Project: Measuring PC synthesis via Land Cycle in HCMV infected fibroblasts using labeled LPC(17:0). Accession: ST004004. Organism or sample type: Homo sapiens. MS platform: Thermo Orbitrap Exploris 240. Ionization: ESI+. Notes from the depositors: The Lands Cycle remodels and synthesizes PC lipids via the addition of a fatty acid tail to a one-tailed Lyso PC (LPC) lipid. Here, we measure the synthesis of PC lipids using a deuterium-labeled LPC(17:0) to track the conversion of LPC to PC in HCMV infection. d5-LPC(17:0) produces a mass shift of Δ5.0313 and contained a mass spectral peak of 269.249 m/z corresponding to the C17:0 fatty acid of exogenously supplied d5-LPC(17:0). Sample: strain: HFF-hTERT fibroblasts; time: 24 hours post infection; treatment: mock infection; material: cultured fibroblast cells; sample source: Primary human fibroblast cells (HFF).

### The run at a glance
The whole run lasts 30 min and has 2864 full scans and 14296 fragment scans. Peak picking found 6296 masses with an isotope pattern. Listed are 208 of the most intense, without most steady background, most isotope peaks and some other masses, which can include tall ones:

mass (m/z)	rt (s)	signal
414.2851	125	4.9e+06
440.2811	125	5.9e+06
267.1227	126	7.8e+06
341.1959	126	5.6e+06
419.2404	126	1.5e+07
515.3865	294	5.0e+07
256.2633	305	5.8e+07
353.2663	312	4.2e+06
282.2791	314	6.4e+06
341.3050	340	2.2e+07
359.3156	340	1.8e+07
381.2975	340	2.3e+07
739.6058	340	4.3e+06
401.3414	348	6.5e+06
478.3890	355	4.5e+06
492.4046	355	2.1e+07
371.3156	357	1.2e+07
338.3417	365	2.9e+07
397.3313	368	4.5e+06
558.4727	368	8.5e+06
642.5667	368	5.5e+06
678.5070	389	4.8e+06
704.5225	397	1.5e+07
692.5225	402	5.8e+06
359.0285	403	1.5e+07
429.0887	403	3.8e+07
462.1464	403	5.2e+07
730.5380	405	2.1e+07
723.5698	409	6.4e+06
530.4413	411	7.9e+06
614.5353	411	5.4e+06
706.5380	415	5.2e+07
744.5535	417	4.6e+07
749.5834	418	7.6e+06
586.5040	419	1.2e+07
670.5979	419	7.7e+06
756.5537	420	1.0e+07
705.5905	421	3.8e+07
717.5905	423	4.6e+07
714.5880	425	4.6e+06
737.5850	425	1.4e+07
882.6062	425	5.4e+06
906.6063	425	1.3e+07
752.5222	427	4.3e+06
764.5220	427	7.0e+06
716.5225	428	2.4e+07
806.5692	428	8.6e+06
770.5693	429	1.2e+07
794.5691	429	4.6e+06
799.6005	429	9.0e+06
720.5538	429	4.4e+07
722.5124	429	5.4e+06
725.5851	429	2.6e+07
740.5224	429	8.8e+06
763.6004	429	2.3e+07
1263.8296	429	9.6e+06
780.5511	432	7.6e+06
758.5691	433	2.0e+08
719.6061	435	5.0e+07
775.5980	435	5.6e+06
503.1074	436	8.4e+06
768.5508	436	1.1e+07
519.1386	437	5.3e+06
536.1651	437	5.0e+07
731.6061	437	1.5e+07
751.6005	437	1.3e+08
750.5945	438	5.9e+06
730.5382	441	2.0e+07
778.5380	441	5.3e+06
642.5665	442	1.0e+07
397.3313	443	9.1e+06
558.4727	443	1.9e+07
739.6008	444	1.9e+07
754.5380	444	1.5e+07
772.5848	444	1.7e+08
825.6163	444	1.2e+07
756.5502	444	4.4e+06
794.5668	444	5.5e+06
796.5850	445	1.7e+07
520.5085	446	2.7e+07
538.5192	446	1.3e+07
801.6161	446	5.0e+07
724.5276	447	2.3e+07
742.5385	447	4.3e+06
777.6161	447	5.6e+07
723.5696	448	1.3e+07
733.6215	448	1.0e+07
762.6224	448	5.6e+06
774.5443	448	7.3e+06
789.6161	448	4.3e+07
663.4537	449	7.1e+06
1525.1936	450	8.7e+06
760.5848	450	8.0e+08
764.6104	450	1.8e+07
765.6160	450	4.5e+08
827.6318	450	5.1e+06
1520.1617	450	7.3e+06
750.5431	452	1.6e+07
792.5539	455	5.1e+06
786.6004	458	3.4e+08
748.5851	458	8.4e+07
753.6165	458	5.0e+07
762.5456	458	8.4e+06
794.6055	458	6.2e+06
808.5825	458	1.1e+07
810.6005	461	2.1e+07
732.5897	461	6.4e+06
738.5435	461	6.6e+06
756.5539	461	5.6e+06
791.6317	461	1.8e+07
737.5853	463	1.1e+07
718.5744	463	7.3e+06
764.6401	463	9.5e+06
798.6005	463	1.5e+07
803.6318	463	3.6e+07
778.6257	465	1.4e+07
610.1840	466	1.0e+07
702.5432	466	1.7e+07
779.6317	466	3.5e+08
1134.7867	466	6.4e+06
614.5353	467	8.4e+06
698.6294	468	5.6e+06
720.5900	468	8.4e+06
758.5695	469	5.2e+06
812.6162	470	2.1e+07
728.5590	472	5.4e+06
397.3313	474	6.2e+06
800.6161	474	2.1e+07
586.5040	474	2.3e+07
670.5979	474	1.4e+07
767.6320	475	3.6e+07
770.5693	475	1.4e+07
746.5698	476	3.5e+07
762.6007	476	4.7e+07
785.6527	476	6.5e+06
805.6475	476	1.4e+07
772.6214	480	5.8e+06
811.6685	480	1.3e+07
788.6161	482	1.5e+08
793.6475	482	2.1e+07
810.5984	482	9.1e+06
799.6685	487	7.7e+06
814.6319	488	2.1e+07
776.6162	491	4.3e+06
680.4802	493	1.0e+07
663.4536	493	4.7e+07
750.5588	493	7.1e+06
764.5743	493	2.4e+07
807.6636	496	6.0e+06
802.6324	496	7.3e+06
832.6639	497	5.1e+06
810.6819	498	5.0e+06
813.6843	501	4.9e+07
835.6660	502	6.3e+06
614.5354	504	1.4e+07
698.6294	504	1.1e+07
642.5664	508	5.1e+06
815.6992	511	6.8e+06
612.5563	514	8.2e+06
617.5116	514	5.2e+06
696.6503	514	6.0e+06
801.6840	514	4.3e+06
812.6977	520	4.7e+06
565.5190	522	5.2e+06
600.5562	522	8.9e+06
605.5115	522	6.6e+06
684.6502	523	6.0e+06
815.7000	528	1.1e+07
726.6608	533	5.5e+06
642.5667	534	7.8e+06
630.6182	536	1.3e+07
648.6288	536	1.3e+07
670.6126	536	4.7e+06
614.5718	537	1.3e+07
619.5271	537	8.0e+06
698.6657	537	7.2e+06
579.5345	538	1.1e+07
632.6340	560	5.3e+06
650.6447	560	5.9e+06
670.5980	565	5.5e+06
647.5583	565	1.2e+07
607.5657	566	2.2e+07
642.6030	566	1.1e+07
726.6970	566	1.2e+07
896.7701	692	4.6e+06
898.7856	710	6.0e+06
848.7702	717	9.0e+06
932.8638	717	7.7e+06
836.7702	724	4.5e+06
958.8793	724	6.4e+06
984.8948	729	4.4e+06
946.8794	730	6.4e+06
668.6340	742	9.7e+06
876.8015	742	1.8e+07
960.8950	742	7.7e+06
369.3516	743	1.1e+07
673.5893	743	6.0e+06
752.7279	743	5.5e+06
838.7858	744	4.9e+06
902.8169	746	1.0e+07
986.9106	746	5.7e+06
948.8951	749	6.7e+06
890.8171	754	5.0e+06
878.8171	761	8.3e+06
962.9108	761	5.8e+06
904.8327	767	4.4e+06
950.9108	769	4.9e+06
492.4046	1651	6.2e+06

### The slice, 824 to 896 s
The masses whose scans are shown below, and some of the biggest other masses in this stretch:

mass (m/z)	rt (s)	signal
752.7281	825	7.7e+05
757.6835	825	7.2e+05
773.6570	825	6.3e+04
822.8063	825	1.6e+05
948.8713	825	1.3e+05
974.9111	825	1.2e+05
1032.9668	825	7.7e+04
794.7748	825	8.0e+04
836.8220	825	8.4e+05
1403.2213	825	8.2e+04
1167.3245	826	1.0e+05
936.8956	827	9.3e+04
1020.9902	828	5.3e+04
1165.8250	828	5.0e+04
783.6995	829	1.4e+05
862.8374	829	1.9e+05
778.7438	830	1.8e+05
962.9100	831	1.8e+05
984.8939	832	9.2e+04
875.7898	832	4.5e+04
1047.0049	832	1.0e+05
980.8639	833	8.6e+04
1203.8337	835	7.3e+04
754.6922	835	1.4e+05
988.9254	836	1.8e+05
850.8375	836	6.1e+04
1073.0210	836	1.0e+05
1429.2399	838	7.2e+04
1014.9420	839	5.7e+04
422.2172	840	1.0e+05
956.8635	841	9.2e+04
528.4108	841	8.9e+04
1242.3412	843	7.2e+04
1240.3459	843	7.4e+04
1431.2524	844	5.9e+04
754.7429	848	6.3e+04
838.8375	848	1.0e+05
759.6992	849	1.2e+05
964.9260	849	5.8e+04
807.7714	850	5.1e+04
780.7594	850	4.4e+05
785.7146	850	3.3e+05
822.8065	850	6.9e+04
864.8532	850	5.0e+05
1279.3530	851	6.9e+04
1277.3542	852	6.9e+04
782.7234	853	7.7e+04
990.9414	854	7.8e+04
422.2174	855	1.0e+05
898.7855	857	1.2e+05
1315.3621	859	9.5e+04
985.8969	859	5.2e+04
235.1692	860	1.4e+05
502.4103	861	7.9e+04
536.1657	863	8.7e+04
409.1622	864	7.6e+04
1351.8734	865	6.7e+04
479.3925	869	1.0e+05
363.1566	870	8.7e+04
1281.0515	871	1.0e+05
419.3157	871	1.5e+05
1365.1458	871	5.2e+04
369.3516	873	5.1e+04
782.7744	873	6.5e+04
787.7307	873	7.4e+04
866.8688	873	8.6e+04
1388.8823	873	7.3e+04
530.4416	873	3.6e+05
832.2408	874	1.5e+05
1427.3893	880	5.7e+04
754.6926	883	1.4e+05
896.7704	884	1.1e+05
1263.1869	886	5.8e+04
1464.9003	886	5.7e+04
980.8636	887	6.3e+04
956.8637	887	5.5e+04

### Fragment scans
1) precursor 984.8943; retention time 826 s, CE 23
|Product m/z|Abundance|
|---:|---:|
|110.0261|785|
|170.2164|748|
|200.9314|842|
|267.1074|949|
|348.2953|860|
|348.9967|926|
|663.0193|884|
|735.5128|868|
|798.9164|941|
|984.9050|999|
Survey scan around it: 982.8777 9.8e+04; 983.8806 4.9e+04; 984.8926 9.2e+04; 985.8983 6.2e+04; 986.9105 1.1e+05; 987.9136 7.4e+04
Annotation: Tentative composition C63H118NO6+. This scan alone may not settle the call. Much of the strong signal is not assigned to this ion.

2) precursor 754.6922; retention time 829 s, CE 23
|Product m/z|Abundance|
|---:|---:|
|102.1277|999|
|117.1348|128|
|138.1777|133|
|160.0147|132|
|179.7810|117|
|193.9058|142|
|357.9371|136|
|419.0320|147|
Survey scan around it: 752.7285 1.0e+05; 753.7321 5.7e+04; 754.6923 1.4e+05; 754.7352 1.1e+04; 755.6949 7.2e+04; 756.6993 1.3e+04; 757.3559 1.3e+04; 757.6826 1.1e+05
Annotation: Tentative composition C46H92NO6+.

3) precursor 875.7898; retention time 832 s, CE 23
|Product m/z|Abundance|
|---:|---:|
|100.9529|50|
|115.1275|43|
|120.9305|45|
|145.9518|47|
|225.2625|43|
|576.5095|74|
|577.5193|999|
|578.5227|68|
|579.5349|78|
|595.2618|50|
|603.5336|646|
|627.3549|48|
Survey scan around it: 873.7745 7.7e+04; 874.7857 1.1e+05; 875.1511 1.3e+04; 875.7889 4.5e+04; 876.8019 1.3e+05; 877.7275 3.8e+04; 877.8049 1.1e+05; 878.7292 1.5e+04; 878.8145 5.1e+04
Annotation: Tentative composition C55H104NO6+.

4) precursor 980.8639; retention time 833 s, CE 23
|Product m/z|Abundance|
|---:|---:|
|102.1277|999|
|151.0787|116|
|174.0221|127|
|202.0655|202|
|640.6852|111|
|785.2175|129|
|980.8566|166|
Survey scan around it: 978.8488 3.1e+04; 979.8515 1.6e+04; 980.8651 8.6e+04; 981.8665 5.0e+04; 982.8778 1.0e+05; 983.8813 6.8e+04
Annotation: Tentative composition C63H114NO6+.
Assigned peaks: m/z 202.0655 C15H8N+; m/z 980.8566 C63H114NO6+ (precursor)

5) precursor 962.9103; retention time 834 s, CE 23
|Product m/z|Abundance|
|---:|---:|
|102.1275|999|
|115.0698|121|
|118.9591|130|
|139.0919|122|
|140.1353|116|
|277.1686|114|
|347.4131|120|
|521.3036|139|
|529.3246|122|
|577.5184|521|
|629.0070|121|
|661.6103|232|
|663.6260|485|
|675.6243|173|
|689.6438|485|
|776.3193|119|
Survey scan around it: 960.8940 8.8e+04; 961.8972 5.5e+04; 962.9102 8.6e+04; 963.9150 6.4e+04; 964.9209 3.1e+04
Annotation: The ion is C61H120NO6+. This scan alone may not settle the call.

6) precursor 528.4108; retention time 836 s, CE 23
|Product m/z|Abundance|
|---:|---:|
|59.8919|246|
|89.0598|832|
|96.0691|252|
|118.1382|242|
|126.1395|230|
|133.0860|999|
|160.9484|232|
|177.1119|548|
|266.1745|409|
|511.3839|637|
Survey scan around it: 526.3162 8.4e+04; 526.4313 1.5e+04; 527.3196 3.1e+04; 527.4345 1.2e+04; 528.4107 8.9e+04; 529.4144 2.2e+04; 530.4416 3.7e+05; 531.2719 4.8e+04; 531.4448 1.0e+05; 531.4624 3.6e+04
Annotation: Tentative composition C26H58NO9+.
Assigned peaks: m/z 89.0598 C4H9O2+; m/z 133.0860 C6H13O3+; m/z 177.1119 C8H17O4+; m/z 266.1745 C15H24NO3+; m/z 511.3839 C26H55O9+ loss of NH3

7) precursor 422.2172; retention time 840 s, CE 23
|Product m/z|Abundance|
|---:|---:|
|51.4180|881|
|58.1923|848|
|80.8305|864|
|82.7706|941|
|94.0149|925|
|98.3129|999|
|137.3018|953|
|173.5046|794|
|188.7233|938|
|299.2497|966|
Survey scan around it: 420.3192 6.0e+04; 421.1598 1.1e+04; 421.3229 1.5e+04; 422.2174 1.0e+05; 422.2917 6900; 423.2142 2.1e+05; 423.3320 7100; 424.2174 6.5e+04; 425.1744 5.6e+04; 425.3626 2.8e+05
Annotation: Tentative composition C22H32NO7+. This scan alone may not settle the call. Much of the strong signal is not assigned to this ion.

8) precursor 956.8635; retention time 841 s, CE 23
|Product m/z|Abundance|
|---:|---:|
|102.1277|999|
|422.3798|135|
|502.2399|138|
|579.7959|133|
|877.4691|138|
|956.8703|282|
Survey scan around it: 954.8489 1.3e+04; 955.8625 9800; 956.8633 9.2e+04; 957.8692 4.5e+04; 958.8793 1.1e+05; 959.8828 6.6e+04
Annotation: Tentative composition C61H114NO6+.

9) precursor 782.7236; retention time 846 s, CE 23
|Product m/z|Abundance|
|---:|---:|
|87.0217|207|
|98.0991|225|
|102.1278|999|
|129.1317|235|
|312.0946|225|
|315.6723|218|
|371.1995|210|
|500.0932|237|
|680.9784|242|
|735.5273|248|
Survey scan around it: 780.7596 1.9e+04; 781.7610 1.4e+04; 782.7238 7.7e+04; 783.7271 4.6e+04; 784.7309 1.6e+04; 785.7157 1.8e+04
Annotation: Tentative composition C48H96NO6+.

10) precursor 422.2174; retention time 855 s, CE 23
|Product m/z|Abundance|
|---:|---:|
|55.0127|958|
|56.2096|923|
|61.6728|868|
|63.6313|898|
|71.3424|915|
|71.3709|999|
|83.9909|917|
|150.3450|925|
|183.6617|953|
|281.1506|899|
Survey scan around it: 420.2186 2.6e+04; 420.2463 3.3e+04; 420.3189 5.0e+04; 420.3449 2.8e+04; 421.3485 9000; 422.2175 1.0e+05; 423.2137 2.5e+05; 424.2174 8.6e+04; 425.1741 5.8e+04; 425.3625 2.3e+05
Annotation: Tentative composition C22H32NO7+. Another ion of the same compound would help confirm this. Much of the strong signal is not assigned to this ion.

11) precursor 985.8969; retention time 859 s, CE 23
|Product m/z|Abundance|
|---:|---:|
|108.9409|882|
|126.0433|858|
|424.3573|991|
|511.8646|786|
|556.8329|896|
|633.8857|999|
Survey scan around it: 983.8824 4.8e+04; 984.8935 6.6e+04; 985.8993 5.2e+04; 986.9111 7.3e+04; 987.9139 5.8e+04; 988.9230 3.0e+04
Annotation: Tentative composition C63H118NO6+. What was isolated is the M+1 isotope of that ion.

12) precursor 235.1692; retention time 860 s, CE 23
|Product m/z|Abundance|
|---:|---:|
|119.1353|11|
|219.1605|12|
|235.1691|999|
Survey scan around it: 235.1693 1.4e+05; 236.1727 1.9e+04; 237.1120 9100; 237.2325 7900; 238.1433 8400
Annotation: Tentative composition C15H23O2+. This scan alone may not settle the call.

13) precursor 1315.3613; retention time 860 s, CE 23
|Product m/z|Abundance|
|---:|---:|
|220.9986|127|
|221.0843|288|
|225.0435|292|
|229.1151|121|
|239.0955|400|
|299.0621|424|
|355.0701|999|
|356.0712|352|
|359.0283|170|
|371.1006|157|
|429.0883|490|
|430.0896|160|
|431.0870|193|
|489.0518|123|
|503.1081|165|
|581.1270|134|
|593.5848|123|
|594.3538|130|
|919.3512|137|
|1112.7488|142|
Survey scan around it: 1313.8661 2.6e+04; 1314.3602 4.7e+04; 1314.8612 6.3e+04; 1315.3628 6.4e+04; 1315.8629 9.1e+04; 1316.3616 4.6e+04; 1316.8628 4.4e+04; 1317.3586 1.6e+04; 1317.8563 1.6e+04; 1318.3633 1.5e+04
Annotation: Reads as siloxane background ion. The spectrum may be mixed.

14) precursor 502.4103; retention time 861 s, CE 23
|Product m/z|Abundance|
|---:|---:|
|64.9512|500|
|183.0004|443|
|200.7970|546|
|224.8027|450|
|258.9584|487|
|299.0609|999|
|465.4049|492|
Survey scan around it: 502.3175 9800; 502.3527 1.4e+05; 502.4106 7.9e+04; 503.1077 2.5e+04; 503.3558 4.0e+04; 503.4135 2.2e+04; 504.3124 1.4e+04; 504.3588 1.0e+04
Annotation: Reads as siloxane background ion. This scan alone may not settle the call. The spectrum may be mixed.

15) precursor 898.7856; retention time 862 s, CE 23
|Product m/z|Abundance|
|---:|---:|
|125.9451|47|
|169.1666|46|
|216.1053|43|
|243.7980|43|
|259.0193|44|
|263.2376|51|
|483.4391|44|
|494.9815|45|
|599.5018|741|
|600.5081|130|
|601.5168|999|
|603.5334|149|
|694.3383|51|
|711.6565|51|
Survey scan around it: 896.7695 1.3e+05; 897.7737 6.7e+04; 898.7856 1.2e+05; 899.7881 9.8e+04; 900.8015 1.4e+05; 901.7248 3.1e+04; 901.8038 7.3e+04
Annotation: The ion is C57H104NO6+.

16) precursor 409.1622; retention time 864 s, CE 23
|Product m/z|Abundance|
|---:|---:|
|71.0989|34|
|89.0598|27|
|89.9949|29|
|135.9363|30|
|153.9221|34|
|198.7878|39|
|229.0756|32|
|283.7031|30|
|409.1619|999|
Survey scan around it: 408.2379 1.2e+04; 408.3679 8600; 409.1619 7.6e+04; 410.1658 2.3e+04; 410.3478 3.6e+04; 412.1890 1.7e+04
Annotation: Tentative composition C22H26NaO6+. Another ion of the same compound would help confirm this.

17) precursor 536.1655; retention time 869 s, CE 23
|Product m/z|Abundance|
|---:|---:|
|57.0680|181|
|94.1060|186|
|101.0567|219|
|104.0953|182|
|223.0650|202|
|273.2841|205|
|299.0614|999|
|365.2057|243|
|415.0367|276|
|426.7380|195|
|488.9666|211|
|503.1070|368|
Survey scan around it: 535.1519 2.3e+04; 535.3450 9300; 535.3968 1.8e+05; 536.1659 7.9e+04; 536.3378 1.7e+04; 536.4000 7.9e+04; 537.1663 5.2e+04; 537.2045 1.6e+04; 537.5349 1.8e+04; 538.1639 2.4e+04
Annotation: Reads as siloxane background ion. This scan alone may not settle the call. The spectrum may be mixed.

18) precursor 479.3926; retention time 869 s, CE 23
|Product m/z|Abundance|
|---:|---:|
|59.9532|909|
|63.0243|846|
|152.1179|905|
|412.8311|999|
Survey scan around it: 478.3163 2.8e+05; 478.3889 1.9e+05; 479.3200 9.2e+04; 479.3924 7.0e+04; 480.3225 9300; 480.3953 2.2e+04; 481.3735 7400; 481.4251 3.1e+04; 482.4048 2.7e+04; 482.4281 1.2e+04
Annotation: Tentative composition C29H52NO4+. What was isolated is the M+1 isotope of that ion. The spectrum may be mixed.

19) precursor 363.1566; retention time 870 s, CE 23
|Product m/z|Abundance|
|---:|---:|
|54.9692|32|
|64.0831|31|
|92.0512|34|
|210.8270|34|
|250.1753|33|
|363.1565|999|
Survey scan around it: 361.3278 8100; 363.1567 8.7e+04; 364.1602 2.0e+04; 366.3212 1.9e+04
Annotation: Tentative composition C21H24NaO4+. Another ion of the same compound would help confirm this.

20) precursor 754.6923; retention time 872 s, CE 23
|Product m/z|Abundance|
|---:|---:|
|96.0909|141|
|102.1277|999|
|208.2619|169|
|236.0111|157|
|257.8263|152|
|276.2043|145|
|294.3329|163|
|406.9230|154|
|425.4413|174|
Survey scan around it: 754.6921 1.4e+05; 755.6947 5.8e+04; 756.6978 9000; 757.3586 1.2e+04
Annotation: Tentative composition C46H92NO6+.

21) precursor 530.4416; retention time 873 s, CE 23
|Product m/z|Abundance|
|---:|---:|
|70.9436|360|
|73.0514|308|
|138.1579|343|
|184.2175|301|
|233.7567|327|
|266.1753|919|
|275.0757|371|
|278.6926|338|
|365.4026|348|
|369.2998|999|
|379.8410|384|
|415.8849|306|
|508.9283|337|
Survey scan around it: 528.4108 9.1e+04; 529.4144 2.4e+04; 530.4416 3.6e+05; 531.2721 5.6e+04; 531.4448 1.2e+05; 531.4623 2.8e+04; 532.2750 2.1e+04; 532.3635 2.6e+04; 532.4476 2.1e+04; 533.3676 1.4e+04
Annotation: Tentative composition C30H60NO6+. This scan alone may not settle the call.

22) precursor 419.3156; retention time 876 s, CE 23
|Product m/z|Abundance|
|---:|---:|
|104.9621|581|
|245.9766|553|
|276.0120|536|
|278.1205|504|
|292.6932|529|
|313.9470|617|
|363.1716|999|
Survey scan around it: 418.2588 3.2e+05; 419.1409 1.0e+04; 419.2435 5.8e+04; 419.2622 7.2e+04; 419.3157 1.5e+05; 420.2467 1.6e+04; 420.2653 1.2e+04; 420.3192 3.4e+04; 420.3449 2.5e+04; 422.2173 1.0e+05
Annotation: Tentative composition C26H43O4+. This scan alone may not settle the call. Much of the strong signal is not assigned to this ion.

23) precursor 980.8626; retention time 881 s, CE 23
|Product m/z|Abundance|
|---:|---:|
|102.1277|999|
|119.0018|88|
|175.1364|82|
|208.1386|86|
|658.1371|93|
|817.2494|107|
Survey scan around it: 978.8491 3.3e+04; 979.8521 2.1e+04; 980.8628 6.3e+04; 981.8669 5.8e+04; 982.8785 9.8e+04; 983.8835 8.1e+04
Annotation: The ion is C63H114NO6+. This scan alone may not settle the call.

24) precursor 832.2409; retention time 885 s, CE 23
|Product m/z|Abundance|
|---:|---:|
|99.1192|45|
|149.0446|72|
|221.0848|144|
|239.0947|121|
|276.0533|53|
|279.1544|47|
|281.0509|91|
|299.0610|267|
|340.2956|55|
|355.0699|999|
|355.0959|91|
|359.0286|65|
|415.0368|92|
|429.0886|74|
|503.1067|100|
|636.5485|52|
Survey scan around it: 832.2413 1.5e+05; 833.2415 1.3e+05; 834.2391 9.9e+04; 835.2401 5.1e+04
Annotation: Reads as siloxane background ion.

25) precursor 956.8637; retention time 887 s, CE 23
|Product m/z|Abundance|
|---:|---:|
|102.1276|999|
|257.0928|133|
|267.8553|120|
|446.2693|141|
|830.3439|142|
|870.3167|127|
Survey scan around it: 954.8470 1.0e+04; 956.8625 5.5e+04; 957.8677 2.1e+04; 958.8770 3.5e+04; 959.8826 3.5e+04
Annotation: Tentative composition C61H114NO6+.

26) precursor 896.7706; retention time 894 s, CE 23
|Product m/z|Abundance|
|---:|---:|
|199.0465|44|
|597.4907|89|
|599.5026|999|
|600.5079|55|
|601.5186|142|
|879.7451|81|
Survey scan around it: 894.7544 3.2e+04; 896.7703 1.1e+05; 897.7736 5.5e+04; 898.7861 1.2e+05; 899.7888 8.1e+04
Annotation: Tentative composition C55H103NNaO6+. Another ion of the same compound would help confirm this.
Assigned peaks: m/z 599.5026 C39H67O4+; m/z 601.5186 C39H69O4+

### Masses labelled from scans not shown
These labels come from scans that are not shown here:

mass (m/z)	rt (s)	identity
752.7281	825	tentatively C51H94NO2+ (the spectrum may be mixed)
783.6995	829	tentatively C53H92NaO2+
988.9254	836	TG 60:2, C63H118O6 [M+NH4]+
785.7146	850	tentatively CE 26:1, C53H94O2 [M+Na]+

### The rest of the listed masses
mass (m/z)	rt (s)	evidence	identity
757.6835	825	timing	probably [M+Na]+ of the molecule that gives 752.7281 (tentatively C51H90O2)
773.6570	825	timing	probably [M+K]+ of the molecule that gives 752.7281 (tentatively C51H90O2)
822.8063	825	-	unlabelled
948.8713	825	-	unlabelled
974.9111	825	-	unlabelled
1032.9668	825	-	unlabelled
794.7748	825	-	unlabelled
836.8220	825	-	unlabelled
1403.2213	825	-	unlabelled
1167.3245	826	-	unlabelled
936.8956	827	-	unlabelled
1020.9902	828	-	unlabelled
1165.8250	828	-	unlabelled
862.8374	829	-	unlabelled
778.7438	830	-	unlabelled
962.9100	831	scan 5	probably C61H120NO6+
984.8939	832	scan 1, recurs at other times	tentatively C63H118NO6+ (the spectrum may be mixed) (perhaps background, or a peak's tail)
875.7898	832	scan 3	perhaps an isotope peak of C55H104NO6+
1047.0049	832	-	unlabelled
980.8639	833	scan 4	tentatively C63H114NO6+
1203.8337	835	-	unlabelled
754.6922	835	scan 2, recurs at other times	tentatively C46H92NO6+ (perhaps background, or a peak's tail)
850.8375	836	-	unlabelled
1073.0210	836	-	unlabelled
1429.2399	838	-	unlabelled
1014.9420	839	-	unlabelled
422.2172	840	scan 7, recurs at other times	tentatively C22H32NO7+ (the spectrum may be mixed) (perhaps background, or a peak's tail)
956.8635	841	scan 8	tentatively C61H114NO6+
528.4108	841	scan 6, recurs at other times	tentatively C26H58NO9+ (perhaps background, or a peak's tail)
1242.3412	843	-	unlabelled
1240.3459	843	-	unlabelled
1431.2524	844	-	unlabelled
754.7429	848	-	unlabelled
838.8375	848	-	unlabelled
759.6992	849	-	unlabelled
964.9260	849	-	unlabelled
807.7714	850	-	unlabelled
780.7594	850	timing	probably [M+NH4]+ of the molecule that gives 785.7146 (tentatively CE 26:1)
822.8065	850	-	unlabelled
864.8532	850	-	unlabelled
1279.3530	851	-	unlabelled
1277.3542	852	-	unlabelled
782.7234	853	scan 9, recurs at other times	tentatively C48H96NO6+ (perhaps background, or a peak's tail)
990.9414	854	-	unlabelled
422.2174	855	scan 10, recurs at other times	tentatively C22H32NO7+ (the spectrum may be mixed) (perhaps background, or a peak's tail)
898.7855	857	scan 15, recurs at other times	probably C57H104NO6+ (perhaps background, or a peak's tail)
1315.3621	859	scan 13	probably a siloxane background ion
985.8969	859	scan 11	perhaps an isotope peak of C63H118NO6+
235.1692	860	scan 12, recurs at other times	tentatively C15H23O2+ (perhaps background, or a peak's tail)
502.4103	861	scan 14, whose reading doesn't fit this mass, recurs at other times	unlabelled (perhaps background, or a peak's tail)
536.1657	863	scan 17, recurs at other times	probably a siloxane background ion (perhaps background, or a peak's tail)
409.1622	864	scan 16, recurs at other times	tentatively C22H26NaO6+ (perhaps background, or a peak's tail)
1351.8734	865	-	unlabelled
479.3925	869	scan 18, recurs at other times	perhaps an isotope peak of C29H52NO4+ (perhaps background, or a peak's tail)
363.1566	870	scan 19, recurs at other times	tentatively C21H24NaO4+ (perhaps background, or a peak's tail)
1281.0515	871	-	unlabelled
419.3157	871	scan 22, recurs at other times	tentatively C26H43O4+ (the spectrum may be mixed) (perhaps background, or a peak's tail)
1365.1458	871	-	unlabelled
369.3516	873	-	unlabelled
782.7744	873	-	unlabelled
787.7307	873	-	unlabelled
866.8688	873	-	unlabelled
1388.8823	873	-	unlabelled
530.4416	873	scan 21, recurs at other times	tentatively C30H60NO6+ (perhaps background, or a peak's tail)
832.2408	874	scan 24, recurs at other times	probably a siloxane background ion (perhaps background, or a peak's tail)
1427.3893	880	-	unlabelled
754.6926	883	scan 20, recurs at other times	tentatively C46H92NO6+ (perhaps background, or a peak's tail)
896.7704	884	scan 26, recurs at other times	tentatively C55H103NNaO6+ (perhaps background, or a peak's tail)
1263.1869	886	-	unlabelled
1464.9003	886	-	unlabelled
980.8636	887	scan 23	probably C63H114NO6+
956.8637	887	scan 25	tentatively C61H114NO6+

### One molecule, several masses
- At 825 s, 3 masses probably come from one molecule, C51H90O2: 752.7281 [M+NH4]+, 757.6835 [M+Na]+ and 773.6570 [M+K]+.
- At 850 s, 2 masses probably come from one molecule, tentatively CE 26:1 (C53H94O2): 785.7146 [M+Na]+ and 780.7594 [M+NH4]+.